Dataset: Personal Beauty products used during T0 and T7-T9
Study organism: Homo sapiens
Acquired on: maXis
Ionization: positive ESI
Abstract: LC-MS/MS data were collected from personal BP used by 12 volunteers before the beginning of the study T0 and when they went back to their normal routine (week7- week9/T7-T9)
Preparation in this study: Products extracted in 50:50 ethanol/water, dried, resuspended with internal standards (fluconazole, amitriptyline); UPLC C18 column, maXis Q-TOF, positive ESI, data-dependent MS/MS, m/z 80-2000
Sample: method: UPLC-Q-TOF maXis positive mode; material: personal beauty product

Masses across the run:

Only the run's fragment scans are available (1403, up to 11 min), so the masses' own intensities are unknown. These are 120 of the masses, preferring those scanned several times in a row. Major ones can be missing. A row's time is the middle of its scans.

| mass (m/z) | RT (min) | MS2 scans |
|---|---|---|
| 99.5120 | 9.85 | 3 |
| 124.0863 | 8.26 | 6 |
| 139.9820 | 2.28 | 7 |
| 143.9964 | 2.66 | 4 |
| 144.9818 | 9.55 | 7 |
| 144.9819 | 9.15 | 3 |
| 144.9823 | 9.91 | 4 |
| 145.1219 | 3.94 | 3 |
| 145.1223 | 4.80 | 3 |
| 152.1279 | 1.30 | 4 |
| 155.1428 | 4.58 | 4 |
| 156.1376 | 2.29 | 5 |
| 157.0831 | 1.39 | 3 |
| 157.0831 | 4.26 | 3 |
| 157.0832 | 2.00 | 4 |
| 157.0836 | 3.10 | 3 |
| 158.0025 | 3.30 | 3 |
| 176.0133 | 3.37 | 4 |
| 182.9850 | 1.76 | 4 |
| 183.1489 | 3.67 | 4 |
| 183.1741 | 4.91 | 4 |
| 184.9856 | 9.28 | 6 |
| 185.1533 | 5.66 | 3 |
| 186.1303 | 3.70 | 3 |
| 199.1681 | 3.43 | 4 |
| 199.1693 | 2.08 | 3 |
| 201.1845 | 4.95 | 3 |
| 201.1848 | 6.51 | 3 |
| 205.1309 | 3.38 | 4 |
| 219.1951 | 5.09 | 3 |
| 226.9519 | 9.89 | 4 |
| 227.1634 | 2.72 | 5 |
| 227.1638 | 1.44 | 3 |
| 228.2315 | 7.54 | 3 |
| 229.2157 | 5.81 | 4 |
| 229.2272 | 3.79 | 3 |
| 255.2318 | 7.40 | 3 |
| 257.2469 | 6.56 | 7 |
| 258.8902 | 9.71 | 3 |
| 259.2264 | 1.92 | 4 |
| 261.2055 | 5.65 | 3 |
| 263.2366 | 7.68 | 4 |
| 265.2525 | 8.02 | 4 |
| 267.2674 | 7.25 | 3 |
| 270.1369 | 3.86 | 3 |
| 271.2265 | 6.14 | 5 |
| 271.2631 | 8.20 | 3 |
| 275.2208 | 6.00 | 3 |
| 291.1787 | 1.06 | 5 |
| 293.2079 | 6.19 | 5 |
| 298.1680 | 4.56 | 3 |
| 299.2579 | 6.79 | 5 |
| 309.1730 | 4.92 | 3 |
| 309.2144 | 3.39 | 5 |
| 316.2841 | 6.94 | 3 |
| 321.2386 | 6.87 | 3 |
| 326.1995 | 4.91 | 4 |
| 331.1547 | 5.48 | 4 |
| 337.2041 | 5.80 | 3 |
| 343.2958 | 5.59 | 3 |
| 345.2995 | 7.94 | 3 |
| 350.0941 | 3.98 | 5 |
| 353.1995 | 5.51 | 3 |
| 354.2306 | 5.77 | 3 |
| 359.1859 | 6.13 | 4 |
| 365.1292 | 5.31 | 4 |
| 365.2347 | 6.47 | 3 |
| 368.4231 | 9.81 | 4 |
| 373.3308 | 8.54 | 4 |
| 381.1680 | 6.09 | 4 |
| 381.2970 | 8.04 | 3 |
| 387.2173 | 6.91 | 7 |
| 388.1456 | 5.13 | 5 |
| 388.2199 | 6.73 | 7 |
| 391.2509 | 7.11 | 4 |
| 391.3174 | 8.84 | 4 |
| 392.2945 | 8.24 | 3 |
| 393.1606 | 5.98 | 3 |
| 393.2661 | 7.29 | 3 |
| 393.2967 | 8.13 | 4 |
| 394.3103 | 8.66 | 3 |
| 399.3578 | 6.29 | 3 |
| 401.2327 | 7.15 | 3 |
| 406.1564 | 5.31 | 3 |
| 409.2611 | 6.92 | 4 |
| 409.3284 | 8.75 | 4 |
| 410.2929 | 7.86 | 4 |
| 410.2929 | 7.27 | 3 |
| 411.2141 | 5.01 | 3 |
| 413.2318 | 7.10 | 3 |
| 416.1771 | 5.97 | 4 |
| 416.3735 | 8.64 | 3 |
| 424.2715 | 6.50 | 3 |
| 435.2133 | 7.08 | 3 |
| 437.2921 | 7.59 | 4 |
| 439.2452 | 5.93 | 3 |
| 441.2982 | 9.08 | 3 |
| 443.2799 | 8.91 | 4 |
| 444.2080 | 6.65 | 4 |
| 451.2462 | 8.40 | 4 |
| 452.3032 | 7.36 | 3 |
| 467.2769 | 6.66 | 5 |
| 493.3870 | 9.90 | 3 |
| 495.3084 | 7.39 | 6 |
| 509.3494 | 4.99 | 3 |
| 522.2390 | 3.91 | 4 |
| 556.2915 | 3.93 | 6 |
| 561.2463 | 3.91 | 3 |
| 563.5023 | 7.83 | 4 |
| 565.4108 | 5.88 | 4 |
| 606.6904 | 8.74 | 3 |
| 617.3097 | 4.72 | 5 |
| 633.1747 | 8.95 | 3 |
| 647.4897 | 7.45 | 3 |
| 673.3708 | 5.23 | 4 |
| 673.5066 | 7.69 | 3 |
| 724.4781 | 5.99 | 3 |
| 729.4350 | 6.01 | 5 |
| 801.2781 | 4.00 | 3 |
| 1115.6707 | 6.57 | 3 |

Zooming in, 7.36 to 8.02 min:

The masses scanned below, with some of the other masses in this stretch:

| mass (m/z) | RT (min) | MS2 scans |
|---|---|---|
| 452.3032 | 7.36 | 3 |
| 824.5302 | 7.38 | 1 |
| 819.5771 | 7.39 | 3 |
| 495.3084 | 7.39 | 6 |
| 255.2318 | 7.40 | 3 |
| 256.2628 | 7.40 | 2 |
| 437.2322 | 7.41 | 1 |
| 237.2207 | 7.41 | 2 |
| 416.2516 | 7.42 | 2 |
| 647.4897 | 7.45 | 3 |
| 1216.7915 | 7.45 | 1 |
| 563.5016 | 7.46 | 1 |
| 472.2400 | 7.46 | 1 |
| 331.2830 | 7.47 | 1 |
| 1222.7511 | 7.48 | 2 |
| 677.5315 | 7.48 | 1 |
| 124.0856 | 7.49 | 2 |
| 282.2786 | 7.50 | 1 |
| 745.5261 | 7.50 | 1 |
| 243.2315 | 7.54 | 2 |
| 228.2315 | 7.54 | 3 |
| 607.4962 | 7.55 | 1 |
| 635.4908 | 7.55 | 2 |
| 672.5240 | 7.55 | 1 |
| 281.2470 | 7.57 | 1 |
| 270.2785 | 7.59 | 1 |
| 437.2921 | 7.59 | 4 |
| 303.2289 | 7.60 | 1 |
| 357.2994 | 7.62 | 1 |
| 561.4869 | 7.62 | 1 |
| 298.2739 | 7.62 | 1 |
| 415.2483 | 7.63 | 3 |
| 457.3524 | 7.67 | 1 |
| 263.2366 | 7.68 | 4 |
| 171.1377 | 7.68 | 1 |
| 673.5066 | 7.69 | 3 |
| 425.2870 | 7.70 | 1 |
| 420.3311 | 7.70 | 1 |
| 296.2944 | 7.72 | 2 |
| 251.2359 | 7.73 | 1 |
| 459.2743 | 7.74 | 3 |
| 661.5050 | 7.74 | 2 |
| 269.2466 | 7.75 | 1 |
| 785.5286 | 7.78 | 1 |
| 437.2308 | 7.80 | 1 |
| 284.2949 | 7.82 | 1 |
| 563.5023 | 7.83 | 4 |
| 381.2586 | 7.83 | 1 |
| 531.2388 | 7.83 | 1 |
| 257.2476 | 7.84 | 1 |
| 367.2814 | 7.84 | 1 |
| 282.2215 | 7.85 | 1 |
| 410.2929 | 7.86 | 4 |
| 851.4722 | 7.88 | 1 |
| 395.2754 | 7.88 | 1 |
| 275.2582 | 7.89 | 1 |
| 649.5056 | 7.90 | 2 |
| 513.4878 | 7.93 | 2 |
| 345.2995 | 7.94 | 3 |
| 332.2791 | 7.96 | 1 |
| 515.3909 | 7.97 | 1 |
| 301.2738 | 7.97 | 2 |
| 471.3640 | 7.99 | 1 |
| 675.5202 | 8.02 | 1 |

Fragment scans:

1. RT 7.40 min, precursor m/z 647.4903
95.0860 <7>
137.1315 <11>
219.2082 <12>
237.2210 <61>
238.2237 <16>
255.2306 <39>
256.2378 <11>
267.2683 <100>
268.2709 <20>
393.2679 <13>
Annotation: Fragments with one fitting formula: 95.0860 C7H11+.

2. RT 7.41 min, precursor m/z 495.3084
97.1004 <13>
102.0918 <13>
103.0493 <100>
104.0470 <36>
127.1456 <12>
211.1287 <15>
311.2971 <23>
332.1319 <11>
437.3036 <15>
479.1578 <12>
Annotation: Fragments with one fitting formula: 103.0493 C3H7N2O2+, 97.1004 C7H13+.

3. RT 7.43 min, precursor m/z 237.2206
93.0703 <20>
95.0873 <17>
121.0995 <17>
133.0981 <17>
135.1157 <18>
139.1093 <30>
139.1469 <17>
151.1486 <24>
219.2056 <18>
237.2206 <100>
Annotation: Best ion formula, uncertain: C16H29O+.

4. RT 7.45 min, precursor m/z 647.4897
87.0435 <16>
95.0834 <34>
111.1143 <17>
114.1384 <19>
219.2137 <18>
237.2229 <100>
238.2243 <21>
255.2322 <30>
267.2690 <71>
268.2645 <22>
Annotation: Fragments with one fitting formula: 87.0435 C4H7O2+.

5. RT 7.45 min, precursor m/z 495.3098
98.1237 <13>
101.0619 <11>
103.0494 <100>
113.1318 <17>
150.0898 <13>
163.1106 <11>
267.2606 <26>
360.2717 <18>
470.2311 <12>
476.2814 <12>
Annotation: Fragments with one fitting formula: 113.1318 C8H17+, 103.0494 C3H7N2O2+.

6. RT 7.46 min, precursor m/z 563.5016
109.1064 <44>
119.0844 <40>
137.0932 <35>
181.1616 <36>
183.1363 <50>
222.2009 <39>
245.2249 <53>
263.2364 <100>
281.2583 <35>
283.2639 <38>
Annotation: Best ion formula, uncertain: C36H67O4+. Some main peaks are unassigned, so the spectrum may be mixed.

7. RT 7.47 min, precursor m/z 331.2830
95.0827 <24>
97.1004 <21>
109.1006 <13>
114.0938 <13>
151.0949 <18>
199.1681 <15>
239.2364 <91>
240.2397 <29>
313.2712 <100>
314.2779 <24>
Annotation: Composition C19H39O4+; not identified further.
Assigned peaks: m/z 97.1004 C7H13+; m/z 109.1006 C8H13+; m/z 151.0949 C6H15O4+; m/z 199.1681 C12H23O2+; m/z 239.2364 C16H31O+; m/z 313.2712 C19H37O3+

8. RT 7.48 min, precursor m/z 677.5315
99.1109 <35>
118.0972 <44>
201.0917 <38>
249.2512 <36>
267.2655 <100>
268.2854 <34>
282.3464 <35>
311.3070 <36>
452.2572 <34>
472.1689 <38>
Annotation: Fragments with one fitting formula: 118.0972 C4H12N3O+.

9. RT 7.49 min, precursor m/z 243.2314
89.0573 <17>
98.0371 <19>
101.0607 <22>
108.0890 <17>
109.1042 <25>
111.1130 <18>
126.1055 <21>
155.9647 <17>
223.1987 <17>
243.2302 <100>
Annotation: Composition C15H31O2+; not identified further. A better scan would help confirm this. Some main peaks are unassigned, so the spectrum may be mixed.

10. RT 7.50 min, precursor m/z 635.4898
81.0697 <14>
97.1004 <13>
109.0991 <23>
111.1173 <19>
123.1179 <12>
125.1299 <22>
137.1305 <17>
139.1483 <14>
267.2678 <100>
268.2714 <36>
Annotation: Fragments with one fitting formula: 139.1483 C10H19+, 123.1179 C9H15+, 111.1173 C8H15+, 97.1004 C7H13+, 81.0697 C6H9+.

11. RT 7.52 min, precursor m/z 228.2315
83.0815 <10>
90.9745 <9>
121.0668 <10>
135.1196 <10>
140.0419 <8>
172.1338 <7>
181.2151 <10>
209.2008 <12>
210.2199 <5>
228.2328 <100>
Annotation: Best ion formula, uncertain: C14H30NO+. A better scan would help confirm this.

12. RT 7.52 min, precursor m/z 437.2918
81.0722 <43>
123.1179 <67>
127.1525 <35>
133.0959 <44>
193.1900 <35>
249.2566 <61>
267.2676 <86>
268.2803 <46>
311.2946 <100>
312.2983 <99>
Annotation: Fragments with one fitting formula: 133.0959 C5H13N2O2+, 123.1179 C9H15+.

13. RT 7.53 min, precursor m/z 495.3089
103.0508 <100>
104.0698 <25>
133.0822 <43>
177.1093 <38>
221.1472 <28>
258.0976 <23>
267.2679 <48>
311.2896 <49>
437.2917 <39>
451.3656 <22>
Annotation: Fragments with one fitting formula: 104.0698 C4H10NO2+.

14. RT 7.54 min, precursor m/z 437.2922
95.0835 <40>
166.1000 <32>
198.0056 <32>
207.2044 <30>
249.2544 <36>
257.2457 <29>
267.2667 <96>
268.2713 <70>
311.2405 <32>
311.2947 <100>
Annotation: No annotation.

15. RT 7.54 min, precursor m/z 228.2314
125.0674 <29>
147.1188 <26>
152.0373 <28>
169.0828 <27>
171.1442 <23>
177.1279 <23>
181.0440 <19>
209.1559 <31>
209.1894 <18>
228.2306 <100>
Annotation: Best ion formula, uncertain: C14H30NO+. A better scan would help confirm this. Some main peaks are unassigned, so the spectrum may be mixed.

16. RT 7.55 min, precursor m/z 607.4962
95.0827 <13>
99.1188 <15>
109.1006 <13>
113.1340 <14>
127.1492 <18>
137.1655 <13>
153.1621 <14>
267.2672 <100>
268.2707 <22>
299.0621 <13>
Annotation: Fragments with one fitting formula: 127.1492 C9H19+.

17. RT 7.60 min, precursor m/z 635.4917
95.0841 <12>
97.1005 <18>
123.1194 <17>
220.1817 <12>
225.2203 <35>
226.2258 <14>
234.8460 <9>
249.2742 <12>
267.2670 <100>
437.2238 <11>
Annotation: Fragments with one fitting formula: 97.1005 C7H13+.

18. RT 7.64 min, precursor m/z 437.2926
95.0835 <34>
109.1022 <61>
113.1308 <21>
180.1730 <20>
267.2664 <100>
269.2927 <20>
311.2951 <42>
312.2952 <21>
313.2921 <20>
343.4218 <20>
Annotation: Fragments with one fitting formula: 109.1022 C8H13+.

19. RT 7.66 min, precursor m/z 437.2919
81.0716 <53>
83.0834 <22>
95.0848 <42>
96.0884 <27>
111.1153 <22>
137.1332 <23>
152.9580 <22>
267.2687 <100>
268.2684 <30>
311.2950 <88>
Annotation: Fragments with one fitting formula: 137.1332 C10H17+, 111.1153 C8H15+.

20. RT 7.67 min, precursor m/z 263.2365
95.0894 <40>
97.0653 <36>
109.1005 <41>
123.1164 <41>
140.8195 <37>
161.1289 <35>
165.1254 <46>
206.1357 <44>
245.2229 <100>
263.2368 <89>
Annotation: Composition C18H31O+; not identified further. Some main peaks are unassigned, so the spectrum may be mixed.

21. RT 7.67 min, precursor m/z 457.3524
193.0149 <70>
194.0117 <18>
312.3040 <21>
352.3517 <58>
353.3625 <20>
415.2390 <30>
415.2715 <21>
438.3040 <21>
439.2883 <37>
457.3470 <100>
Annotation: Composition C24H50NaO6+; not identified further. Another ion of the same compound would help confirm this.

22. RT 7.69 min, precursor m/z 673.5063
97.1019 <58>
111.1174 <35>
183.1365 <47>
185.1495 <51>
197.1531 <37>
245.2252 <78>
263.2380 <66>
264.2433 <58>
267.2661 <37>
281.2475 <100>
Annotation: Fragments with one fitting formula: 111.1174 C8H15+, 97.1019 C7H13+.

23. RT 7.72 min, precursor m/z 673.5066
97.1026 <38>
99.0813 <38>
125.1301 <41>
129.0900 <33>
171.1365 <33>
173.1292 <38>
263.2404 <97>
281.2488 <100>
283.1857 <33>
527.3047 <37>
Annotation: Fragments with one fitting formula: 99.0813 C6H11O+.

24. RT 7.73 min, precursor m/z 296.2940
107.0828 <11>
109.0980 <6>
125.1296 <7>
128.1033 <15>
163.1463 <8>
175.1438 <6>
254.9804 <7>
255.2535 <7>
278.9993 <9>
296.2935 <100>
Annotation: No confident match or formula.

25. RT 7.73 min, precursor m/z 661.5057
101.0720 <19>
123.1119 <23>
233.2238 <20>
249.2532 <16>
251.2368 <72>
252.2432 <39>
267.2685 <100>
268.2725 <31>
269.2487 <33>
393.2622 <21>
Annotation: Fragments with one fitting formula: 101.0720 C4H9N2O+.

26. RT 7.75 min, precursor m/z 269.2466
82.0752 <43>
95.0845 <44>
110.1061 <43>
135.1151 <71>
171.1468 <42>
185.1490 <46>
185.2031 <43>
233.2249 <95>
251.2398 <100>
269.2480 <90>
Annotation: Best ion formula, uncertain: C17H33O2+. Some main peaks are unassigned, so the spectrum may be mixed.

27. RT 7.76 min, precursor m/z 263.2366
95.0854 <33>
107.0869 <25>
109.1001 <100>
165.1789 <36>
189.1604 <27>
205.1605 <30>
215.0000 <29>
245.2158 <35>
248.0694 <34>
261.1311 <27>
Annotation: Composition C18H31O+; not identified further. A better scan would help confirm this.

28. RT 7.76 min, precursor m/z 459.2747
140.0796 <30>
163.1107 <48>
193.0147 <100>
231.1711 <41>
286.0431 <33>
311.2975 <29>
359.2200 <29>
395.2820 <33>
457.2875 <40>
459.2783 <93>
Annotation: Best ion formula, uncertain: C22H44NaO6S+. Another ion of the same compound would help confirm this.
Assigned peaks: m/z 163.1107 C11H15O+; m/z 395.2820 C20H43O5S+; m/z 459.2783 C22H44NaO6S+ (precursor)

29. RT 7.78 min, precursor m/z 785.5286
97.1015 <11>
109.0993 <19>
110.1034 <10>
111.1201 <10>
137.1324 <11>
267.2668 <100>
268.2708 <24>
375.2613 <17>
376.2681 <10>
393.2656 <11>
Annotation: Fragments with one fitting formula: 137.1324 C10H17+, 97.1015 C7H13+.

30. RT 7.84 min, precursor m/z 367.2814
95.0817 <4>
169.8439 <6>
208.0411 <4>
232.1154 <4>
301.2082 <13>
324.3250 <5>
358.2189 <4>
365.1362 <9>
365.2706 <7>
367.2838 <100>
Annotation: Composition C20H40NaO4+; not identified further. Another ion of the same compound would help confirm this.

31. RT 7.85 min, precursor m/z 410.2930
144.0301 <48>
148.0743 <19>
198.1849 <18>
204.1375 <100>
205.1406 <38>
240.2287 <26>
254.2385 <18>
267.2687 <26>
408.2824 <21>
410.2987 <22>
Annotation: No annotation.

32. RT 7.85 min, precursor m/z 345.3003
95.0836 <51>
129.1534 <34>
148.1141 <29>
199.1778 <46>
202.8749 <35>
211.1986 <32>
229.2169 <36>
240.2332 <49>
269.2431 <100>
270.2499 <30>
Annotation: Composition C20H41O4+; not identified further. A better scan would help confirm this. Some main peaks are unassigned, so the spectrum may be mixed.

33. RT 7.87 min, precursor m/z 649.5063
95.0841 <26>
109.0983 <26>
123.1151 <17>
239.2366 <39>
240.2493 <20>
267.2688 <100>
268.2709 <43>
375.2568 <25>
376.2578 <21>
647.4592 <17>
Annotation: Best ion formula, uncertain: C39H69O7+. Some main peaks are unassigned, so the spectrum may be mixed.

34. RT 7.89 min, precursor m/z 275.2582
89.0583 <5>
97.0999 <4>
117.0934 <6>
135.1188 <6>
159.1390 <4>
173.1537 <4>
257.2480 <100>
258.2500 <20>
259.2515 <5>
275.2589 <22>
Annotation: Composition C16H35O3+; not identified further. Another ion of the same compound would help confirm this.
Assigned peaks: m/z 97.0999 C7H13+; m/z 257.2480 C16H33O2+; m/z 275.2589 C16H35O3+ (precursor)

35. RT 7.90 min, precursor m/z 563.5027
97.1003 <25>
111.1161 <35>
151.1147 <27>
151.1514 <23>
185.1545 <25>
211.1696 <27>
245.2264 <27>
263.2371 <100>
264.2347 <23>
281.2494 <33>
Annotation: Best ion formula, uncertain: C36H67O4+.
Assigned peaks: m/z 97.1003 C7H13+; m/z 111.1161 C8H15+; m/z 185.1545 C11H21O2+; m/z 211.1696 C13H23O2+; m/z 245.2264 C18H29+; m/z 263.2371 C18H31O+; m/z 281.2494 C18H33O2+

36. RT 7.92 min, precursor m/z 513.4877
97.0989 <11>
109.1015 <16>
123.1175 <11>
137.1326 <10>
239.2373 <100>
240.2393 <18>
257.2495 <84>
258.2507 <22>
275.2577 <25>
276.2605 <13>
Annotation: Composition C32H65O4+; not identified further.
Assigned peaks: m/z 109.1015 C8H13+; m/z 123.1175 C9H15+; m/z 137.1326 C10H17+; m/z 239.2373 C16H31O+; m/z 257.2495 C16H33O2+; m/z 275.2577 C16H35O3+

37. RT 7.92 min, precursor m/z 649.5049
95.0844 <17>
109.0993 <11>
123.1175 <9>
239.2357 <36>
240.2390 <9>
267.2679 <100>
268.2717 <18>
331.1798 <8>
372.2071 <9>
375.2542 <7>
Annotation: Fragments with one fitting formula: 123.1175 C9H15+.

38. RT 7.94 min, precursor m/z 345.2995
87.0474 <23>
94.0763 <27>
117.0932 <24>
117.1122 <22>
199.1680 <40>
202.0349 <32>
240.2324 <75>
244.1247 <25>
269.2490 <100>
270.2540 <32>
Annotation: Best ion formula, uncertain: C20H41O4+. Some main peaks are unassigned, so the spectrum may be mixed.

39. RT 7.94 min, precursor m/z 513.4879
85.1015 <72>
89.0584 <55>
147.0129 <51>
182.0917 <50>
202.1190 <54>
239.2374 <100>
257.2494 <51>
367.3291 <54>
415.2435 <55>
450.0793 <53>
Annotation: Composition C32H65O4+; not identified further. A better scan would help confirm this. Some main peaks are unassigned, so the spectrum may be mixed.

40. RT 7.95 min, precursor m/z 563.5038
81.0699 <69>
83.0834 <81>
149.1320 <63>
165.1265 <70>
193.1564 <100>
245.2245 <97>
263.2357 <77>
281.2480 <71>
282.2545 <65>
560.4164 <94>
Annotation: Best ion formula, uncertain: C36H67O4+.

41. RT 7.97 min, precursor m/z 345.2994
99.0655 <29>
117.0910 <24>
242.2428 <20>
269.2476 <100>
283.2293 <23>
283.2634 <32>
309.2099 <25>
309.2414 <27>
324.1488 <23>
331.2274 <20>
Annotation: Best ion formula, uncertain: C20H41O4+.

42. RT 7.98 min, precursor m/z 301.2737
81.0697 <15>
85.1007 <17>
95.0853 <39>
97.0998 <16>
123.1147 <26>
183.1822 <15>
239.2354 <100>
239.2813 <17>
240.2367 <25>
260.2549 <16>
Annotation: C18H37O3+; most likely C18H36O3 as [M+H]+. No structure assigned.
Assigned peaks: m/z 81.0697 C6H9+; m/z 85.1007 C6H13+; m/z 95.0853 C7H11+; m/z 97.0998 C7H13+; m/z 239.2354 C16H31O+

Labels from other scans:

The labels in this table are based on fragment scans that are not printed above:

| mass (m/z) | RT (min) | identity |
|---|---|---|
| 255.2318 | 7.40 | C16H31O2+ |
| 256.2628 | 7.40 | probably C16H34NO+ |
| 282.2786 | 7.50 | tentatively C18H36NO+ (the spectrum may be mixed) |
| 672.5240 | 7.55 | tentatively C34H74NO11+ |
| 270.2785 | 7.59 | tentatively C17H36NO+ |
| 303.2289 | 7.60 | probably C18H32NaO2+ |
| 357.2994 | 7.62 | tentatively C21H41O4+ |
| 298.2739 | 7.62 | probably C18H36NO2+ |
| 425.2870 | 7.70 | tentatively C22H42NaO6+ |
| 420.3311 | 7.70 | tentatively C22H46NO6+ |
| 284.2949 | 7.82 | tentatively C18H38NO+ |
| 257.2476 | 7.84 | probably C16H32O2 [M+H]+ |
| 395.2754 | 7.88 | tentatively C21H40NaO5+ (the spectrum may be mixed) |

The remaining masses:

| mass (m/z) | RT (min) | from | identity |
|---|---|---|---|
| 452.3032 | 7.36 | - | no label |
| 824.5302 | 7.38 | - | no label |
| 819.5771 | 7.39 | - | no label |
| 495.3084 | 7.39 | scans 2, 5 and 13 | no label |
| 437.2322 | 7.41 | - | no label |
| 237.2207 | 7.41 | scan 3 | tentatively C16H29O+ |
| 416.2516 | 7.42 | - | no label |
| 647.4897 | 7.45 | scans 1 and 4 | no label |
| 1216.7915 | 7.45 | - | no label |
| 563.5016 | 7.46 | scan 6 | tentatively C36H67O4+ (the spectrum may be mixed) |
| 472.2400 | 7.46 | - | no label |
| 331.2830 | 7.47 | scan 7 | C19H39O4+ |
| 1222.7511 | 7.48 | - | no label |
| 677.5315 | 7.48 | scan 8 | no label |
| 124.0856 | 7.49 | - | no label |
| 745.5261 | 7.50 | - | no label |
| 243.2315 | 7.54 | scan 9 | probably C15H31O2+ (the spectrum may be mixed) |
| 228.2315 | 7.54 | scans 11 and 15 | tentatively C14H30NO+ |
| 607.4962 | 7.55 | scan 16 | no label |
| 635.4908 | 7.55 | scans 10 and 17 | no label |
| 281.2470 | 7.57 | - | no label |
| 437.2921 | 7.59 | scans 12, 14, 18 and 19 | no label |
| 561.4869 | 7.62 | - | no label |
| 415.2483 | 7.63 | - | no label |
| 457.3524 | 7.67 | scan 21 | probably C24H50NaO6+ |
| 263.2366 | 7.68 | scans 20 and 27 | probably C18H31O+ (the spectrum may be mixed) |
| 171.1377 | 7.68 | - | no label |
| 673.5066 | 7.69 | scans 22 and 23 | no label |
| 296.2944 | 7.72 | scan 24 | no label |
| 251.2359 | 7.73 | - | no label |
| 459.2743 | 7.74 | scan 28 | tentatively C22H44NaO6S+ |
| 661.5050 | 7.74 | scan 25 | no label |
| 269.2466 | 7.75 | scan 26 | tentatively C17H33O2+ (the spectrum may be mixed) |
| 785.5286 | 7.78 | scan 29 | no label |
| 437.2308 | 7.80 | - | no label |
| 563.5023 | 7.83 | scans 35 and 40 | tentatively C36H67O4+ |
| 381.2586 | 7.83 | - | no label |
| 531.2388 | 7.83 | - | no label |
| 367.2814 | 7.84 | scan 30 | probably C20H40NaO4+ |
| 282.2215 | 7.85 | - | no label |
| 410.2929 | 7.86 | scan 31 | no label |
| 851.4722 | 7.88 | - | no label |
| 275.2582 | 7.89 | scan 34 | probably C16H35O3+ |
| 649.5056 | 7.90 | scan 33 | tentatively C39H69O7+ (the spectrum may be mixed) |
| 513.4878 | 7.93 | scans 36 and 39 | C32H65O4+ |
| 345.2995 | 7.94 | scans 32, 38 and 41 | probably C20H41O4+ (the spectrum may be mixed) |
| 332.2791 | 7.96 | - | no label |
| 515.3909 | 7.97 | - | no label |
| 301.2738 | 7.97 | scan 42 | probably C18H36O3 [M+H]+ |
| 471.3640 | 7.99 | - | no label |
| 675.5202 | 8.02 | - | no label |